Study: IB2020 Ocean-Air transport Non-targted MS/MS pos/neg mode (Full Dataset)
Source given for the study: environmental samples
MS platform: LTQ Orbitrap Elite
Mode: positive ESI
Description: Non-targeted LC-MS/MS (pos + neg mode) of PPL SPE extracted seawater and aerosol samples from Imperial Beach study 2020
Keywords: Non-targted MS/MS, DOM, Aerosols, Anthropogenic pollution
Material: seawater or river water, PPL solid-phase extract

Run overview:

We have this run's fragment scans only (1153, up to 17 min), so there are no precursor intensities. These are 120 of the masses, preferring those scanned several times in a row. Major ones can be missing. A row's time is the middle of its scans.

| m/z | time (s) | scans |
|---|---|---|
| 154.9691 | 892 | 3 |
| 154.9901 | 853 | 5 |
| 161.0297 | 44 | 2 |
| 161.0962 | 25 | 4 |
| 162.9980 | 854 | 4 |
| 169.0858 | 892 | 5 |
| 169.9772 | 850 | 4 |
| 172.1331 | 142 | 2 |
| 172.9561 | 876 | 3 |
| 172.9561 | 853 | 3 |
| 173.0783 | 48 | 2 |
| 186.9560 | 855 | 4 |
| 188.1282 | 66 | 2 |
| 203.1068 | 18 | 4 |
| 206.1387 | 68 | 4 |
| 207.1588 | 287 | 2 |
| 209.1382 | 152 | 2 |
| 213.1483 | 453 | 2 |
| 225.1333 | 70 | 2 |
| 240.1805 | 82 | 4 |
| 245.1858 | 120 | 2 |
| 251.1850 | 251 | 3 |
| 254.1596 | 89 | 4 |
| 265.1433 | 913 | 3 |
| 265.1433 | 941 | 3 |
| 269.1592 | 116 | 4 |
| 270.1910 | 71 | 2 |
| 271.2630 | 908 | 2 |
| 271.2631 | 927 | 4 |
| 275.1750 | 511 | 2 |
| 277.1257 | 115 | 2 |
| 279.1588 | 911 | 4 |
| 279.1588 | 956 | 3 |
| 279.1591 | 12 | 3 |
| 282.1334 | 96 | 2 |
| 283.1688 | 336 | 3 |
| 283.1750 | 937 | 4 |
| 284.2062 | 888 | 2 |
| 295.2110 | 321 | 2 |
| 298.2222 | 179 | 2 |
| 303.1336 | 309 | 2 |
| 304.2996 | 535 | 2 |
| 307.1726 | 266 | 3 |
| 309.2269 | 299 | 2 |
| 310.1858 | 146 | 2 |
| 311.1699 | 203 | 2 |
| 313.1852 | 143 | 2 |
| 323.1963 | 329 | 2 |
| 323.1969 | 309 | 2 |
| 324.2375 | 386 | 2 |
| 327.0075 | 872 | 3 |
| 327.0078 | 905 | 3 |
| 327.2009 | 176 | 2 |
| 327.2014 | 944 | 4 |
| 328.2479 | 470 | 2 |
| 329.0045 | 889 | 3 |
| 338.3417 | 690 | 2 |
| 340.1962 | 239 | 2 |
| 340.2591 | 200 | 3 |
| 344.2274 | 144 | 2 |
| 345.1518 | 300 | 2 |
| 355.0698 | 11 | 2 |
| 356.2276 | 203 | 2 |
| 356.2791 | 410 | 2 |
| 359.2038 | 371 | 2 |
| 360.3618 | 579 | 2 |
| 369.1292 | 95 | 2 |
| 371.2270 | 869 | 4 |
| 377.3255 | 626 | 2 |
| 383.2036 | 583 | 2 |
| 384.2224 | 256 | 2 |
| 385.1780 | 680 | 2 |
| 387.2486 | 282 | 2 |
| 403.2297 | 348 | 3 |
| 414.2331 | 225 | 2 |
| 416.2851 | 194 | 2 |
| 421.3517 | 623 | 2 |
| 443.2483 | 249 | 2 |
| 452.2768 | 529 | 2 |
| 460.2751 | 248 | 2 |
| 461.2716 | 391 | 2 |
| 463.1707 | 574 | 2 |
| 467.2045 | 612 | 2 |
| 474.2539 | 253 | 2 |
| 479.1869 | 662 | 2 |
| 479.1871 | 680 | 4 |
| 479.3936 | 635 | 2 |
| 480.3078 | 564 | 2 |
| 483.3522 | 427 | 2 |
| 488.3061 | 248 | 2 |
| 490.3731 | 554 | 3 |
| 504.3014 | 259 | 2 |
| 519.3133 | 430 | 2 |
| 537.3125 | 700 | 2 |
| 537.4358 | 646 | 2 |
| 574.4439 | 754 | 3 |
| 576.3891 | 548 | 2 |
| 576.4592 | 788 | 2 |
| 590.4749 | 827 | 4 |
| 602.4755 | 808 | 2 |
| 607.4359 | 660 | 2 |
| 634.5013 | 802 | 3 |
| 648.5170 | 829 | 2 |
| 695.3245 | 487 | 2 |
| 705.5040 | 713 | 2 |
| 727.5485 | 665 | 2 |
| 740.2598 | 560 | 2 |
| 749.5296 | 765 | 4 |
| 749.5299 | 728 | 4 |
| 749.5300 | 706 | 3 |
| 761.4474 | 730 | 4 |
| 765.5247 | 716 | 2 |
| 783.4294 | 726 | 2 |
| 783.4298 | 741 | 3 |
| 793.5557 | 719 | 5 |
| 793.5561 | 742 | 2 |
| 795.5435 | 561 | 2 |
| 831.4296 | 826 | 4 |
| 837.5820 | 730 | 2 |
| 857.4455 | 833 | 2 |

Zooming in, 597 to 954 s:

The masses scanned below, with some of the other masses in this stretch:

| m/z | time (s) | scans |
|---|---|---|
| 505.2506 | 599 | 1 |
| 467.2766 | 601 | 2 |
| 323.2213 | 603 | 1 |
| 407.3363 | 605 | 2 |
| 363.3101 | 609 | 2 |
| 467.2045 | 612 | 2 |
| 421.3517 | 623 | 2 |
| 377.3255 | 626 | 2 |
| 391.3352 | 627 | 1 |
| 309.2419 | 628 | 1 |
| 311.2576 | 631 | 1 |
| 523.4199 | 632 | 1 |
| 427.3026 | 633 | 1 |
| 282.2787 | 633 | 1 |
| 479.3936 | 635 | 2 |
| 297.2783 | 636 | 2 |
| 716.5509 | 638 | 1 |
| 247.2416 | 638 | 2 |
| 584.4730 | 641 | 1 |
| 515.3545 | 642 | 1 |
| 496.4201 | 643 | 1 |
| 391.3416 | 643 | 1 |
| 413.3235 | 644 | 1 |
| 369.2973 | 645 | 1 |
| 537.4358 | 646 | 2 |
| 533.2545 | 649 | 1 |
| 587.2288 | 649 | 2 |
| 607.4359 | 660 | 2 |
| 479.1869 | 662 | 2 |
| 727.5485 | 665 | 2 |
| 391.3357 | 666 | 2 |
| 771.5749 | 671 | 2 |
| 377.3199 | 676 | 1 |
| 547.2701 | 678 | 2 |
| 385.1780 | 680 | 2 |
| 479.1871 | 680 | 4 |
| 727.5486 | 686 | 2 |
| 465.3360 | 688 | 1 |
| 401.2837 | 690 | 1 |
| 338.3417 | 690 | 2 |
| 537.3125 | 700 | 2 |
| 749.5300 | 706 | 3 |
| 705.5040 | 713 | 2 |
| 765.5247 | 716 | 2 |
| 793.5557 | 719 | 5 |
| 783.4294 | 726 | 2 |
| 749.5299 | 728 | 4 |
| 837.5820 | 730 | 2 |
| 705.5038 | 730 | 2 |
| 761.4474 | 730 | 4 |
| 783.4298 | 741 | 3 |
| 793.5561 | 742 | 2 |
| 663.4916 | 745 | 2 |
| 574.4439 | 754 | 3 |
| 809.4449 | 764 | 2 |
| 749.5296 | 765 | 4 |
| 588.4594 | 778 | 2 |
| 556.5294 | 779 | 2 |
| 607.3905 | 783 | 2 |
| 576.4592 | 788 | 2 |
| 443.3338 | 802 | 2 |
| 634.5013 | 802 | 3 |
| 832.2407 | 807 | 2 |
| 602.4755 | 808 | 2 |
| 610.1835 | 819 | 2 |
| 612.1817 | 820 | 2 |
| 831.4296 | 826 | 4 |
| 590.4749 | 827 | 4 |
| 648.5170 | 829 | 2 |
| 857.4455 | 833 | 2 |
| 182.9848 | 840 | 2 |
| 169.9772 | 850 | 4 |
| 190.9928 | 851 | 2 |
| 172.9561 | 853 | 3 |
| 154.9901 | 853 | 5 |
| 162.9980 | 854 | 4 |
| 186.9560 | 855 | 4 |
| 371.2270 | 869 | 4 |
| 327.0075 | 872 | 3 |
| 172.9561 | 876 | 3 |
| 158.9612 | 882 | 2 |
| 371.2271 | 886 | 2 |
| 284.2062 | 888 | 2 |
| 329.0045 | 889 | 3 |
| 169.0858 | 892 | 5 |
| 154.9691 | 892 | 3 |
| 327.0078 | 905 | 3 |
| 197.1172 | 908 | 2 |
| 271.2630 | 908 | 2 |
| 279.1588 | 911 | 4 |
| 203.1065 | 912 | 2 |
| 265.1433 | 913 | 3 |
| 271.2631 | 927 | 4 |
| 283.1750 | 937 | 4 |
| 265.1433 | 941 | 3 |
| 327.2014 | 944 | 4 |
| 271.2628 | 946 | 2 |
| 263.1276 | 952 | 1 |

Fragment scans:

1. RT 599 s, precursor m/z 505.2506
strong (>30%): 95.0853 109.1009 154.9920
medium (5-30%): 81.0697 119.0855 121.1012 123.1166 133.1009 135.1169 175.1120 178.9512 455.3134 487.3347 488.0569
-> Small ions: 133.1009 C10H13+, 123.1166 C9H15+, 119.0855 C9H11+, 109.1009 C8H13+, 95.0853 C7H11+, 81.0697 C6H9+.

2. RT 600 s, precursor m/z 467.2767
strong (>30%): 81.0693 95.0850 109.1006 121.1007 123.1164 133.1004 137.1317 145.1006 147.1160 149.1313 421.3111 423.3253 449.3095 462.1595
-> Small ions: 149.1313 C11H17+, 147.1160 C11H15+, 145.1006 C11H13+, 137.1317 C10H17+, 133.1004 C10H13+, 123.1164 C9H15+, 121.1007 C9H13+, 109.1006 C8H13+, 95.0850 C7H11+, 81.0693 C6H9+.

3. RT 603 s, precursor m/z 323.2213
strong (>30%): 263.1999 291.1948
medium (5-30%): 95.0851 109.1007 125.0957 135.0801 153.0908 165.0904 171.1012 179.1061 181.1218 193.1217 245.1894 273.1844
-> The ion is C19H31O4+.
Fragment ions: m/z 291.1948 C18H27O3+ (loss of CH4O); m/z 273.1844 C18H25O2+; m/z 263.1999 C17H27O2+ (loss of C2H4O2); m/z 245.1894 C17H25O+ (loss of C2H6O3); m/z 193.1217 C12H17O2+ (loss of C7H14O2); m/z 181.1218 C11H17O2+ (loss of C8H14O2); m/z 179.1061 C11H15O2+ (loss of C8H16O2); m/z 171.1012 C9H15O3+ (loss of C10H16O); m/z 165.0904 C10H13O2+ (loss of C9H18O2); m/z 153.0908 C9H13O2+ (loss of C10H18O2); m/z 135.0801 C9H11O+ (loss of C10H20O3); m/z 125.0957 C8H13O+ (loss of C11H18O3); m/z 109.1007 C8H13+; m/z 95.0851 C7H11+

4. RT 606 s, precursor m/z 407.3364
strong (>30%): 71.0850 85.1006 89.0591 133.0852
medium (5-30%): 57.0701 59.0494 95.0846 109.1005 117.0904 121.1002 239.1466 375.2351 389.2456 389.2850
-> [M+H]+ of C22H46O6; a weak lead is Laureth-5, CCCCCCCCCCCCOCCOCCOCCOCCOCCO or something close to it. Likely class: Organooxygen compounds.
Chance of each structure for C22H46O6 [M+H]+: Laureth-5, CCCCCCCCCCCCOCCOCCOCCOCCOCCO (0.36); CCCCCCCCC(C)CCOCCOCCOCCOCCOCCO (0.06); not listed (0.58)
Fragment ions: m/z 121.1002 C9H13+; m/z 117.0904 C6H13O2+; m/z 109.1005 C8H13+; m/z 95.0846 C7H11+; m/z 85.1006 C6H13+; m/z 71.0850 C5H11+; m/z 59.0494 C3H7O+; m/z 57.0701 C4H9+

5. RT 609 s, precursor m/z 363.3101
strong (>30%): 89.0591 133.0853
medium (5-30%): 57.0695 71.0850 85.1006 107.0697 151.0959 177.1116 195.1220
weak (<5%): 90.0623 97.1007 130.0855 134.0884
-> C20H42O5, [M+H]+: 3,6,9,12-Tetraoxatetracosan-1-ol or an isomer (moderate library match). C(COCCO)OCCOCCOCCCCCCCCCCCC Chain isomers are possible.
Fragment ions: m/z 195.1220 C8H19O5+ (loss of C12H24); m/z 151.0959 C6H15O4+; m/z 107.0697 C4H11O3+; m/z 97.1007 C7H13+; m/z 85.1006 C6H13+; m/z 71.0850 C5H11+; m/z 57.0695 C4H9+

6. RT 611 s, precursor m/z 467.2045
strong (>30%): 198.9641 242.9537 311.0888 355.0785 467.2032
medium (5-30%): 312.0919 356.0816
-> Candidate ion formulas, none certain: C19H35N2O9S+ 0.22.

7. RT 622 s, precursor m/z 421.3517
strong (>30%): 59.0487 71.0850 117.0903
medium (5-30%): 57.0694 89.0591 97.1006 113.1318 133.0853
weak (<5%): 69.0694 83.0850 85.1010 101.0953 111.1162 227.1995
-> Likely formula C23H48O6 ([M+H]+, ion C23H49O6+).
Chance of each structure for C23H48O6 [M+H]+: CCCCCCCCOCC(C)OCC(C)OCC(C)OCC(C)OCC(C)O (in silico) (0.08); CCCCCCCCOC(C)COC(C)COC(C)COC(C)COC(C)CO (0.06); CCCCC(CC)COCC(C)OCC(C)OCC(C)OCC(C)OCC(C)O (in silico) (0.06); CCCCC(CC)COC(C)COC(C)COC(C)COC(C)COC(C)CO (0.03); not listed (0.77)
Fragment ions: m/z 227.1995 C14H27O2+; m/z 117.0903 C6H13O2+; m/z 113.1318 C8H17+; m/z 97.1006 C7H13+; m/z 85.1010 C6H13+; m/z 83.0850 C6H11+; m/z 71.0850 C5H11+; m/z 69.0694 C5H9+; m/z 59.0487 C3H7O+; m/z 57.0694 C4H9+

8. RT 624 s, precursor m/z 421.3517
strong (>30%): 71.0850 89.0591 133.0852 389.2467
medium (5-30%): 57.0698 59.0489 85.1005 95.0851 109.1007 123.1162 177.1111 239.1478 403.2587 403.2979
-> Likely formula C23H48O6 ([M+H]+, ion C23H49O6+).
Fragment ions: m/z 239.1478 C10H23O6+ (loss of C13H26); m/z 123.1162 C9H15+; m/z 109.1007 C8H13+; m/z 95.0851 C7H11+; m/z 85.1005 C6H13+; m/z 71.0850 C5H11+; m/z 59.0489 C3H7O+; m/z 57.0698 C4H9+

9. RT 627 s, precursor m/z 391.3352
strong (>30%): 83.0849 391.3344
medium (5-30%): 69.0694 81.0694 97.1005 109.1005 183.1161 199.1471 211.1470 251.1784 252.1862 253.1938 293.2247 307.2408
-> The ion is C29H43+.
Chance of each structure for C29H46O2 [M+H-2H2O]+: CCC(C=CC(C)C1CC=C2C3=C(CCC21C)C1(C)CCC(O)CC1(O)CC3)C(C)C (0.10); not listed (0.90)
Fragment ions: m/z 391.3344 C29H43+ precursor; m/z 307.2408 C23H31+ (loss of C6H12); m/z 293.2247 C22H29+ (loss of C7H14); m/z 253.1938 C19H25+ (loss of C10H18); m/z 252.1862 C19H24+•; m/z 251.1784 C19H23+ (loss of C10H20); m/z 211.1470 C16H19+ (loss of C13H24); m/z 199.1471 C15H19+ (loss of C14H24); m/z 183.1161 C14H15+; m/z 109.1005 C8H13+; m/z 97.1005 C7H13+; m/z 83.0849 C6H11+; m/z 81.0694 C6H9+; m/z 69.0694 C5H9+

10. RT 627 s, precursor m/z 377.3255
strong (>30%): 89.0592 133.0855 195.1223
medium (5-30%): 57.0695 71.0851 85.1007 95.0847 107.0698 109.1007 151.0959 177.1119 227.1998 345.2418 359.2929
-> [M+H]+ of C21H44O5; a weak lead is 2-[2-[2-(2-tridecoxyethoxy)ethoxy]ethoxy]ethanol, CCCCCCCCCCCCCOCCOCCOCCOCCO or something close to it.
Fragment ions: m/z 195.1223 C8H19O5+ (loss of C13H26); m/z 151.0959 C6H15O4+; m/z 109.1007 C8H13+; m/z 107.0698 C4H11O3+; m/z 95.0847 C7H11+; m/z 85.1007 C6H13+; m/z 71.0851 C5H11+; m/z 57.0695 C4H9+

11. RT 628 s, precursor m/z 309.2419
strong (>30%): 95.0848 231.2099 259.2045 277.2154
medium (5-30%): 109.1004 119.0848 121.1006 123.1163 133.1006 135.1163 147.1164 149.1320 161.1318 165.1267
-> Likely formula C19H32O3 ([M+H]+, ion C19H33O3+). Likely class: Fatty Acyls.
Fragment ions: m/z 277.2154 C18H29O2+ (loss of CH4O); m/z 259.2045 C18H27O+; m/z 231.2099 C17H27+ (loss of C2H6O3); m/z 165.1267 C11H17O+ (loss of C8H16O2); m/z 161.1318 C12H17+ (loss of C7H16O3); m/z 149.1320 C11H17+ (loss of C8H16O3); m/z 147.1164 C11H15+ (loss of C8H18O3); m/z 135.1163 C10H15+ (loss of C9H18O3); m/z 133.1006 C10H13+ (loss of C9H20O3); m/z 123.1163 C9H15+ (loss of C10H18O3); m/z 121.1006 C9H13+ (loss of C10H20O3); m/z 119.0848 C9H11+ (loss of C10H22O3); m/z 109.1004 C8H13+; m/z 95.0848 C7H11+

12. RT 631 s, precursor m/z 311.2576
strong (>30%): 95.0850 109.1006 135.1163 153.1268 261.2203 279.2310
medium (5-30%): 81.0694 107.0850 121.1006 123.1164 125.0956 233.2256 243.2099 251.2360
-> A weak lead: FA 18:2;O methyl ester, C19H34O3, [M+H]+.
Fragment ions: m/z 279.2310 C18H31O2+ (loss of CH4O); m/z 261.2203 C18H29O+; m/z 251.2360 C17H31O+ (loss of C2H4O2); m/z 243.2099 C18H27+; m/z 233.2256 C17H29+ (loss of C2H6O3); m/z 153.1268 C10H17O+ (loss of C9H18O2); m/z 135.1163 C10H15+ (loss of C9H20O3); m/z 125.0956 C8H13O+ (loss of C11H22O2); m/z 123.1164 C9H15+ (loss of C10H20O3); m/z 121.1006 C9H13+ (loss of C10H22O3); m/z 109.1006 C8H13+; m/z 107.0850 C8H11+; m/z 95.0850 C7H11+; m/z 81.0694 C6H9+

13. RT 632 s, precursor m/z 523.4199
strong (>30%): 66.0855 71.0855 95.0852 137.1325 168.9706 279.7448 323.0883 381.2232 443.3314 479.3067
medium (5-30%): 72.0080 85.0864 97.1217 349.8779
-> Best ion formula, uncertain: C28H59O8+. This scan alone may not settle the call.

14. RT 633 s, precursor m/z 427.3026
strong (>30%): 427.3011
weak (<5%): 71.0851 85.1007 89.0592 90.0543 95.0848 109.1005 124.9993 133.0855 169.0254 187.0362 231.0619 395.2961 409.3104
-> Best ion formula, uncertain: C22H44NaO6+. This scan alone may not settle the call.
Fragment ions: m/z 427.3011 C22H44NaO6+ precursor; m/z 109.1005 C8H13+; m/z 95.0848 C7H11+; m/z 85.1007 C6H13+; m/z 71.0851 C5H11+

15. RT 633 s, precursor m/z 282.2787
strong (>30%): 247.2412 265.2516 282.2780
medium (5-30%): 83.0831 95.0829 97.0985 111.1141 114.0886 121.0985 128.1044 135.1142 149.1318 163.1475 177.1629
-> The ion is C18H36NO+. This scan alone may not settle the call.

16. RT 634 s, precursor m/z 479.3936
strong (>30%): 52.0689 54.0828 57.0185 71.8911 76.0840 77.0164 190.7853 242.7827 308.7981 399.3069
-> The ion is C26H55O7+. This scan alone may not settle the call.

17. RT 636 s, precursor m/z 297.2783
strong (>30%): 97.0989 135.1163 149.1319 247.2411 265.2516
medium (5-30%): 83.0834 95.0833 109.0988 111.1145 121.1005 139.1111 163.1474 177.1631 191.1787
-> A weak lead: FA 18:1 methyl ester, C19H36O2, [M+H]+.
Fragment ions: m/z 265.2516 C18H33O+ (loss of CH4O); m/z 247.2411 C18H31+; m/z 163.1474 C12H19+; m/z 149.1319 C11H17+; m/z 139.1111 C9H15O+ (loss of C10H22O); m/z 135.1163 C10H15+; m/z 121.1005 C9H13+

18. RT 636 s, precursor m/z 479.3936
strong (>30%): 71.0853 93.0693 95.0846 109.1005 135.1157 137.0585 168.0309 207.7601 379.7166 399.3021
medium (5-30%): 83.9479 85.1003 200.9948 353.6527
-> The ion is C26H55O7+. This scan alone may not settle the call.

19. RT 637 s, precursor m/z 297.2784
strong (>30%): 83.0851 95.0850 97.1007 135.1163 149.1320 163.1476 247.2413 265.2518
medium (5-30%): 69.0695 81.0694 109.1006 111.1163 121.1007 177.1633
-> Likely formula C19H36O2 ([M+H]+, ion C19H37O2+).
Fragment ions: m/z 265.2518 C18H33O+ (loss of CH4O); m/z 247.2413 C18H31+; m/z 163.1476 C12H19+; m/z 149.1320 C11H17+; m/z 135.1163 C10H15+; m/z 121.1007 C9H13+; m/z 111.1163 C8H15+ (loss of C11H22O2); m/z 109.1006 C8H13+ (loss of C11H24O2); m/z 97.1007 C7H13+; m/z 95.0850 C7H11+; m/z 83.0851 C6H11+; m/z 81.0694 C6H9+; m/z 69.0695 C5H9+

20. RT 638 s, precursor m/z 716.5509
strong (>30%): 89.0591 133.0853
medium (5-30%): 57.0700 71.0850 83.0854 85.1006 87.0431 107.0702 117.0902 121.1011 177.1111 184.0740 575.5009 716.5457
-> [M+NH4]+ of C36H74O12; a weak lead is CCCCCCCCCCCCCCOCCOCCOCCOCCOCCOCCOCCOCCOCCOCCOCCO or something close to it.
Chance of each structure for C36H74O12 [M+NH4]+: CCCCCCCCCCCCCCOCCOCCOCCOCCOCCOCCOCCOCCOCCOCCOCCO (0.38); CCCCCCCCCCCCOCC(CC)OCCOCCOCCOCCOCCOCCOCCOCCOCCOCCO (0.07); CCCCCCCCCCCCOCCCCOCCOCCOCCOCCOCCOCCOCCOCCOCCOCCO (0.04); not listed (0.51)
Fragment ions: m/z 716.5457 C36H78NO12+ precursor; m/z 177.1111 C8H17O4+; m/z 133.0853 C6H13O3+; m/z 121.1011 C9H13+; m/z 117.0902 C6H13O2+; m/z 107.0702 C4H11O3+; m/z 89.0591 C4H9O2+; m/z 87.0431 C4H7O2+; m/z 85.1006 C6H13+; m/z 83.0854 C6H11+; m/z 71.0850 C5H11+; m/z 57.0700 C4H9+

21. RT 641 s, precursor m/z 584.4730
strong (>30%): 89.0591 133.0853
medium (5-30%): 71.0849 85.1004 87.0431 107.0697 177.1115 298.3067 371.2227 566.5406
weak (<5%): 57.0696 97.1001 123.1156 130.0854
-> [M+NH4]+ of C30H62O9; a weak lead is CCCCCCCCCCCCCCOCCOCCOCCOCCOCCOCCOCCOCCO or something close to it.
Fragment ions: m/z 177.1115 C8H17O4+; m/z 133.0853 C6H13O3+; m/z 123.1156 C9H15+; m/z 107.0697 C4H11O3+; m/z 97.1001 C7H13+; m/z 89.0591 C4H9O2+; m/z 87.0431 C4H7O2+; m/z 85.1004 C6H13+; m/z 71.0849 C5H11+; m/z 57.0696 C4H9+

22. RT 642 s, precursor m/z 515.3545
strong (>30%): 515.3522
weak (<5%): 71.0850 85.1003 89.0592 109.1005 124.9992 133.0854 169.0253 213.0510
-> Best ion formula, uncertain: C26H52NaO8+.
Fragment ions: m/z 515.3522 C26H52NaO8+ precursor; m/z 133.0854 C6H13O3+; m/z 109.1005 C8H13+; m/z 89.0592 C4H9O2+; m/z 85.1003 C6H13+; m/z 71.0850 C5H11+

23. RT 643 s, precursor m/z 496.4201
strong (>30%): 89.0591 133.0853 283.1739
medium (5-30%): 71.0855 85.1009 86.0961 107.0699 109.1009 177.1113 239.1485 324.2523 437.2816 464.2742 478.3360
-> Best ion formula, uncertain: C26H58NO7+.
Chance of each structure for C26H54O7 [M+NH4]+: 3,6,9,12,15,18-Hexaoxadotriacontan-1-ol, CCCCCCCCCCCCCCOCCOCCOCCOCCOCCOCCO (0.14); CCCCCCCCCCCCC(C)OCCOCCOCCOCCOCCOCCO (in silico) (0.12); not listed (0.74)
Fragment ions: m/z 283.1739 C12H27O7+; m/z 239.1485 C10H23O6+; m/z 109.1009 C8H13+; m/z 107.0699 C4H11O3+; m/z 85.1009 C6H13+; m/z 71.0855 C5H11+

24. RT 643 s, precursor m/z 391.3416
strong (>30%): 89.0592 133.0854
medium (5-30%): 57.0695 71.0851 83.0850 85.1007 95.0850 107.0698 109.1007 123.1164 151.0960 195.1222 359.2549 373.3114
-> [M+H]+ of C22H46O5; a weak lead is 2-[2-[2-(2-tetradecoxyethoxy)ethoxy]ethoxy]ethanol, CCCCCCCCCCCCCCOCCOCCOCCOCCO or something close to it.
Fragment ions: m/z 195.1222 C8H19O5+ (loss of C14H28); m/z 151.0960 C6H15O4+; m/z 123.1164 C9H15+; m/z 109.1007 C8H13+; m/z 107.0698 C4H11O3+; m/z 95.0850 C7H11+; m/z 85.1007 C6H13+; m/z 83.0850 C6H11+; m/z 71.0851 C5H11+; m/z 57.0695 C4H9+

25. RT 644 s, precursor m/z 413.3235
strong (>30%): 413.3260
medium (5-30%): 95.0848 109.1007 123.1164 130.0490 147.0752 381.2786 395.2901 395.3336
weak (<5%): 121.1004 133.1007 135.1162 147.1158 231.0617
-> Comes out with scan 24, and the two masses fit one molecule, C22H46O5, as [M+H]+ there and [M+Na]+ here. Going by this scan only: Small ions: 147.1158 C11H15+, 135.1162 C10H15+, 133.1007 C10H13+, 130.0490 C5H8NO3+, 123.1164 C9H15+, 121.1004 C9H13+, 109.1007 C8H13+, 95.0848 C7H11+.

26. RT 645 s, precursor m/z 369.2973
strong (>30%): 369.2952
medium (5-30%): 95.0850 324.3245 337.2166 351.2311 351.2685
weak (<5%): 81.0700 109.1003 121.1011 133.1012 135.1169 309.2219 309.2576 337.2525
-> The ion is C20H42NaO4+. Another ion of the same compound would help confirm this.

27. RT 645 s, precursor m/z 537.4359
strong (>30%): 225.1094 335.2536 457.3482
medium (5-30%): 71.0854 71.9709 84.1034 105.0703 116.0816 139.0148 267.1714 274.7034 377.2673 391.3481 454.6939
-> Best ion formula, uncertain: C29H61O8+. This scan alone may not settle the call.

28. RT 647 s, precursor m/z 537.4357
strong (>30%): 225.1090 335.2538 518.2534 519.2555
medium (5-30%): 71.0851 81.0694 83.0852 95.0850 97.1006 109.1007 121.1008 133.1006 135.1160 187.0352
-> Likely formula C29H60O8 ([M+H]+, ion C29H61O8+). This scan alone may not settle the call.
Chance of each structure for C29H60O8 [M+H]+: CCCCCCCCOCC(C)OCC(C)OCC(C)OCC(C)OCC(C)OCC(C)OCC(C)O (in silico) (0.10); not listed (0.90)
Fragment ions: m/z 135.1160 C10H15+; m/z 133.1006 C10H13+; m/z 121.1008 C9H13+; m/z 109.1007 C8H13+; m/z 97.1006 C7H13+; m/z 95.0850 C7H11+; m/z 83.0852 C6H11+; m/z 81.0694 C6H9+; m/z 71.0851 C5H11+

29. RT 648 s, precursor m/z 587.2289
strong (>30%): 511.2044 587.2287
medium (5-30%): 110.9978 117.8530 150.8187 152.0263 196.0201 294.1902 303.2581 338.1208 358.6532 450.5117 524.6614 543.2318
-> Best ion formula, uncertain: C35H31N4O5+. This scan alone may not settle the call.

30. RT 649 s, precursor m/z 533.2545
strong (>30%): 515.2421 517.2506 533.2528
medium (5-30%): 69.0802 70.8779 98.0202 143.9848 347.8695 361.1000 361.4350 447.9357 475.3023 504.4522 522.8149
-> Best ion formula, uncertain: C33H33N4O3+. This scan alone may not settle the call.

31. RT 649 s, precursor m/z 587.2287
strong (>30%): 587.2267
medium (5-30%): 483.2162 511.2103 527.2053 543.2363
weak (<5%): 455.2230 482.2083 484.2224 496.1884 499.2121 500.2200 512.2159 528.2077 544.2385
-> Best ion formula, uncertain: C35H31N4O5+. This scan alone may not settle the call.
Chance of each structure for C35H30N4O5 [M+H]+: C=CC1=C(C)c2cc3[nH]c(c(C=CC(=O)O)c3C)c3c4nc(cc5[nH]c(cc1n2)c(C)c5C=C)C(C)=C4C(=O)C3C(=O)OC (0.27); not listed (0.73)
Fragment ions: m/z 587.2267 C35H31N4O5+ precursor; m/z 543.2363 C34H31N4O3+ (loss of CO2); m/z 527.2053 C33H27N4O3+ (loss of C2H4O2); m/z 511.2103 C33H27N4O2+ (loss of C2H4O3); m/z 500.2200 C34H30NO3+ (loss of CHN3O2); m/z 496.1884 C34H26NO3+ (loss of CH5N3O2); m/z 483.2162 C32H27N4O+ (loss of C3H4O4); m/z 482.2083 C34H28NO2+ (loss of CH3N3O3)

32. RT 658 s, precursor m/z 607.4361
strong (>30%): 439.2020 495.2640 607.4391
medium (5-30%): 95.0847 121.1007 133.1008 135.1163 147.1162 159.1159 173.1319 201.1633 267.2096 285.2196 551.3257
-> The ion is C39H59O5+. This scan alone may not settle the call.
Fragment ions: m/z 607.4391 C39H59O5+ precursor; m/z 285.2196 C20H29O+; m/z 267.2096 C20H27+; m/z 201.1633 C15H21+; m/z 173.1319 C13H17+; m/z 159.1159 C12H15+; m/z 147.1162 C11H15+; m/z 135.1163 C10H15+; m/z 133.1008 C10H13+; m/z 121.1007 C9H13+; m/z 95.0847 C7H11+

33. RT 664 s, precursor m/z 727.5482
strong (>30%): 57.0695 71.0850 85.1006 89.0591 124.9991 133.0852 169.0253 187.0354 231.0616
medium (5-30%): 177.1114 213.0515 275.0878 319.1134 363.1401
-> Small ions: 133.0852 C6H13O3+, 89.0591 C4H9O2+, 85.1006 C6H13+, 71.0850 C5H11+, 57.0695 C4H9+. Candidate ion formulas, none certain: C38H80O10P+ 0.31.

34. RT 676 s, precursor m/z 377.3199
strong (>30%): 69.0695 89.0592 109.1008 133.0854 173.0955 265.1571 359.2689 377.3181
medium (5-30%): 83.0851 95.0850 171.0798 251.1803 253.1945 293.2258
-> Best ion formula, uncertain: C28H41+. The call may need more than this one scan.

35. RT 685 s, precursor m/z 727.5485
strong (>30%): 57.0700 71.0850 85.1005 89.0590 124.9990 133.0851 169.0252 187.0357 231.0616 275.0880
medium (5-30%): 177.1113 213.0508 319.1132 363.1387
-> Small ions: 133.0851 C6H13O3+, 89.0590 C4H9O2+, 85.1005 C6H13+, 71.0850 C5H11+, 57.0700 C4H9+. Candidate ion formulas, none certain: C38H80O10P+ 0.12.

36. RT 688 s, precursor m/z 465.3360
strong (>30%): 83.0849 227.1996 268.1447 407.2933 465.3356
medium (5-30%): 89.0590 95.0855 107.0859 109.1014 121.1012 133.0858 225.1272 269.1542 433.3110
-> Best ion formula, uncertain: C31H45O3+.
Chance of each structure for C31H44O3 [M+H]+: CC(=CCC1=C(C)C(=O)c2ccccc2C1=O)CCCC(C)CCCC(C)CCCC(C)C=O (0.21); not listed (0.79)
Fragment ions: m/z 465.3356 C31H45O3+ precursor; m/z 407.2933 C28H39O2+ (loss of C3H6O); m/z 268.1447 C18H20O2+•; m/z 227.1996 C14H27O2+; m/z 225.1272 C16H17O+; m/z 121.1012 C9H13+; m/z 109.1014 C8H13+; m/z 107.0859 C8H11+; m/z 95.0855 C7H11+; m/z 83.0849 C6H11+

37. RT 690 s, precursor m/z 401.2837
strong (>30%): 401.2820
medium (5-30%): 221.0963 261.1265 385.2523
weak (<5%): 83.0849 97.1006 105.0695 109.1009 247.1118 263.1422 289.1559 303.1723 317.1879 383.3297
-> Small ions: 109.1009 C8H13+, 105.0695 C8H9+, 97.1006 C7H13+, 83.0849 C6H11+.

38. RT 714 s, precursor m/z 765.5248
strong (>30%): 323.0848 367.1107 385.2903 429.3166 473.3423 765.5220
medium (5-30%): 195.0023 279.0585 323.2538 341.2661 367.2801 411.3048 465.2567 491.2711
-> Best ion formula, uncertain: C45H74NaO8+. Another ion of the same compound would help confirm this.
Fragment ions: m/z 765.5220 C45H74NaO8+ precursor; m/z 473.3423 C24H50NaO7+; m/z 429.3166 C22H46NaO6+; m/z 385.2903 C20H42NaO5+; m/z 367.2801 C20H40NaO4+; m/z 341.2661 C20H37O4+; m/z 323.2538 C18H36NaO3+

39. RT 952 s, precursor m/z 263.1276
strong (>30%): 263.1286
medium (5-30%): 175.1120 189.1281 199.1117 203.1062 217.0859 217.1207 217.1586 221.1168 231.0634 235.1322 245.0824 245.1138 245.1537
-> Neutral losses: CH2O2 to 217.1207, C2H6O to 217.0859, C2H4O2 to 203.1062, CH2O2 + H2O to 199.1117.

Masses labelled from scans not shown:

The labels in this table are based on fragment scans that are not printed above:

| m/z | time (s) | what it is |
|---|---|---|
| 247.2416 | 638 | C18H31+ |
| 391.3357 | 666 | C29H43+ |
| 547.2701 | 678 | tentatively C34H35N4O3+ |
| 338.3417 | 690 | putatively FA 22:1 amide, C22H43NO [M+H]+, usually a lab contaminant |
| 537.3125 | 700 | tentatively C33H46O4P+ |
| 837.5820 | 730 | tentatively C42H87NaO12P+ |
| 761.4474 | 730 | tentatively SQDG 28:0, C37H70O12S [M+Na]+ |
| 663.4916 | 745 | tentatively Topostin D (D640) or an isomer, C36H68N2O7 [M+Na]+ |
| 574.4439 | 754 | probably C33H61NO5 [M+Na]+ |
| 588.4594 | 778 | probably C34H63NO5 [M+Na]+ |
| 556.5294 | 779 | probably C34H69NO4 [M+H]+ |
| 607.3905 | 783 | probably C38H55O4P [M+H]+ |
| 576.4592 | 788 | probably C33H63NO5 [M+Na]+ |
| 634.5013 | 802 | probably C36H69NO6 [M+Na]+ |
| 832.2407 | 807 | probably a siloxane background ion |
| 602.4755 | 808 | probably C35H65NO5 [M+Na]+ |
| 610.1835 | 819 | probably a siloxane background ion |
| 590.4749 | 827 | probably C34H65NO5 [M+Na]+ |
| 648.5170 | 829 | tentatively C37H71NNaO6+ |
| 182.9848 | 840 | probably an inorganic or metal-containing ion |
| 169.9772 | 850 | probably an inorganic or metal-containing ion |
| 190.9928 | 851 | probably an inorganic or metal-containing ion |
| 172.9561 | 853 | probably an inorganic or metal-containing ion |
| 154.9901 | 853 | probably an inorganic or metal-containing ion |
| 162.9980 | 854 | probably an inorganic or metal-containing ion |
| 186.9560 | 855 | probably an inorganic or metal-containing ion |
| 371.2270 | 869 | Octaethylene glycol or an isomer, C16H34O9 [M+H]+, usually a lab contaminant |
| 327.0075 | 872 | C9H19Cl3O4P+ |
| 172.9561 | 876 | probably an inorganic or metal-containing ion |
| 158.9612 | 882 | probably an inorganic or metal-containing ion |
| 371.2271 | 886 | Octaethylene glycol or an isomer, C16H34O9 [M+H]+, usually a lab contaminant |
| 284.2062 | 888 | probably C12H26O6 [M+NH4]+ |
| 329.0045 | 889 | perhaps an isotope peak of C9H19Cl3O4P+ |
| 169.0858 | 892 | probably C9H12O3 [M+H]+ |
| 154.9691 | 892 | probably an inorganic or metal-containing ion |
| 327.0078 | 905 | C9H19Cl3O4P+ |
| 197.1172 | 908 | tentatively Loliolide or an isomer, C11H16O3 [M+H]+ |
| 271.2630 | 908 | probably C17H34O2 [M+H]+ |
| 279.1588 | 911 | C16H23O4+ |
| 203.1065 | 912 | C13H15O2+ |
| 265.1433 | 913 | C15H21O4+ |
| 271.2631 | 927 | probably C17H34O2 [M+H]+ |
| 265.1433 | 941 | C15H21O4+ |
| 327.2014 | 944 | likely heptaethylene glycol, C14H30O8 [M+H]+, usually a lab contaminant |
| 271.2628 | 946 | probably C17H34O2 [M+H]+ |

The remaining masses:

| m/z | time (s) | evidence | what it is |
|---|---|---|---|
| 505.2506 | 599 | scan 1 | no label |
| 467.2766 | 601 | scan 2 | no label |
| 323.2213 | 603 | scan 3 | C19H31O4+ |
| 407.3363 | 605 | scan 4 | tentatively Laureth-5 or an isomer, C22H46O6 [M+H]+, usually a lab contaminant |
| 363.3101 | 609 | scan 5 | tentatively 3,6,9,12-Tetraoxatetracosan-1-ol or an isomer, C20H42O5 [M+H]+, usually a lab contaminant |
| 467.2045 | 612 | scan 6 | no label |
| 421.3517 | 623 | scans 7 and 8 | probably C23H48O6 [M+H]+ |
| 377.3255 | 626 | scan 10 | tentatively 2-[2-[2-(2-tridecoxyethoxy)ethoxy]ethoxy]ethanol or an isomer, C21H44O5 [M+H]+, usually a lab contaminant |
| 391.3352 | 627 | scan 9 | C29H43+ |
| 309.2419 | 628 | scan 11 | probably C19H32O3 [M+H]+ |
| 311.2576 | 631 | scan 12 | tentatively FA 18:2;O methyl ester, C19H34O3 [M+H]+ |
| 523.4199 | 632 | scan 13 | tentatively C28H59O8+ |
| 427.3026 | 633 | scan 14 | tentatively C22H44NaO6+ |
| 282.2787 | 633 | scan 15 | probably C18H36NO+ |
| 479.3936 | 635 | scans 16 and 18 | probably C26H55O7+ |
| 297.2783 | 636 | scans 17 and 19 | tentatively FA 18:1 methyl ester, C19H36O2 [M+H]+ |
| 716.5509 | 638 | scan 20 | tentatively CCCCCCCCCCCCCCOCCOCCOCCOCCOCCOCCOCCOCCOCCOCCOCCO or an isomer, C36H74O12 [M+NH4]+, usually a lab contaminant |
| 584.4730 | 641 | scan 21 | tentatively CCCCCCCCCCCCCCOCCOCCOCCOCCOCCOCCOCCOCCO or an isomer, C30H62O9 [M+NH4]+, usually a lab contaminant |
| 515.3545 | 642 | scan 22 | tentatively C26H52NaO8+ |
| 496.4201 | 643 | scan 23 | tentatively C26H58NO7+ |
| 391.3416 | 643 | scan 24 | tentatively 2-[2-[2-(2-tetradecoxyethoxy)ethoxy]ethoxy]ethanol or an isomer, C22H46O5 [M+H]+, usually a lab contaminant |
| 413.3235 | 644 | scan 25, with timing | probably [M+Na]+ of the molecule that gives 391.3416 (C22H46O5), usually a lab contaminant |
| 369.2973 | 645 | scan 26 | probably C20H42NaO4+ |
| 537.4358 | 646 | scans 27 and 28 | probably C29H60O8 [M+H]+ |
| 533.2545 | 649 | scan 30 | tentatively C33H33N4O3+ |
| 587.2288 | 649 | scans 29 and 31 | tentatively C35H31N4O5+ |
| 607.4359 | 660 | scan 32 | probably C39H59O5+ |
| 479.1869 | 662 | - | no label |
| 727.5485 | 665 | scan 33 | no label |
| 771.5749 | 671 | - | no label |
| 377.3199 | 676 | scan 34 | tentatively C28H41+ |
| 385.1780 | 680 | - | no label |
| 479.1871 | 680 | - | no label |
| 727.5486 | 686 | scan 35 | no label |
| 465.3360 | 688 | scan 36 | tentatively C31H45O3+ |
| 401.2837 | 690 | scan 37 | no label |
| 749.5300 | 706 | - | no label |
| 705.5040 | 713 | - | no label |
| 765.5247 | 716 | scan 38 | tentatively C45H74NaO8+ |
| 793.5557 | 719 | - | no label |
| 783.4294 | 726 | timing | probably [M+2Na-H]+ of the molecule that gives 761.4474 (tentatively SQDG 28:0) |
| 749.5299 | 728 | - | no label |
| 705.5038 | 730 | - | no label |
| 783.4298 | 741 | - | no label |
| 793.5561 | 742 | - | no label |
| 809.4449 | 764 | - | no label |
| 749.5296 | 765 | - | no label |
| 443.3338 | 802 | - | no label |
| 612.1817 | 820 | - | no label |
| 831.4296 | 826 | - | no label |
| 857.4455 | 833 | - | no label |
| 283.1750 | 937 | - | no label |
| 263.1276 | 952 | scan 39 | no label |

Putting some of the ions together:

- At 643 s, 2 masses probably come from one molecule, tentatively 2-[2-[2-(2-tetradecoxyethoxy)ethoxy]ethoxy]ethanol or an isomer (C22H46O5), usually a lab contaminant: 391.3416 [M+H]+ and 413.3235 [M+Na]+.
- At 730 s, 2 masses probably come from one molecule, tentatively SQDG 28:0 (C37H70O12S): 761.4474 [M+Na]+ and 783.4294 [M+2Na-H]+.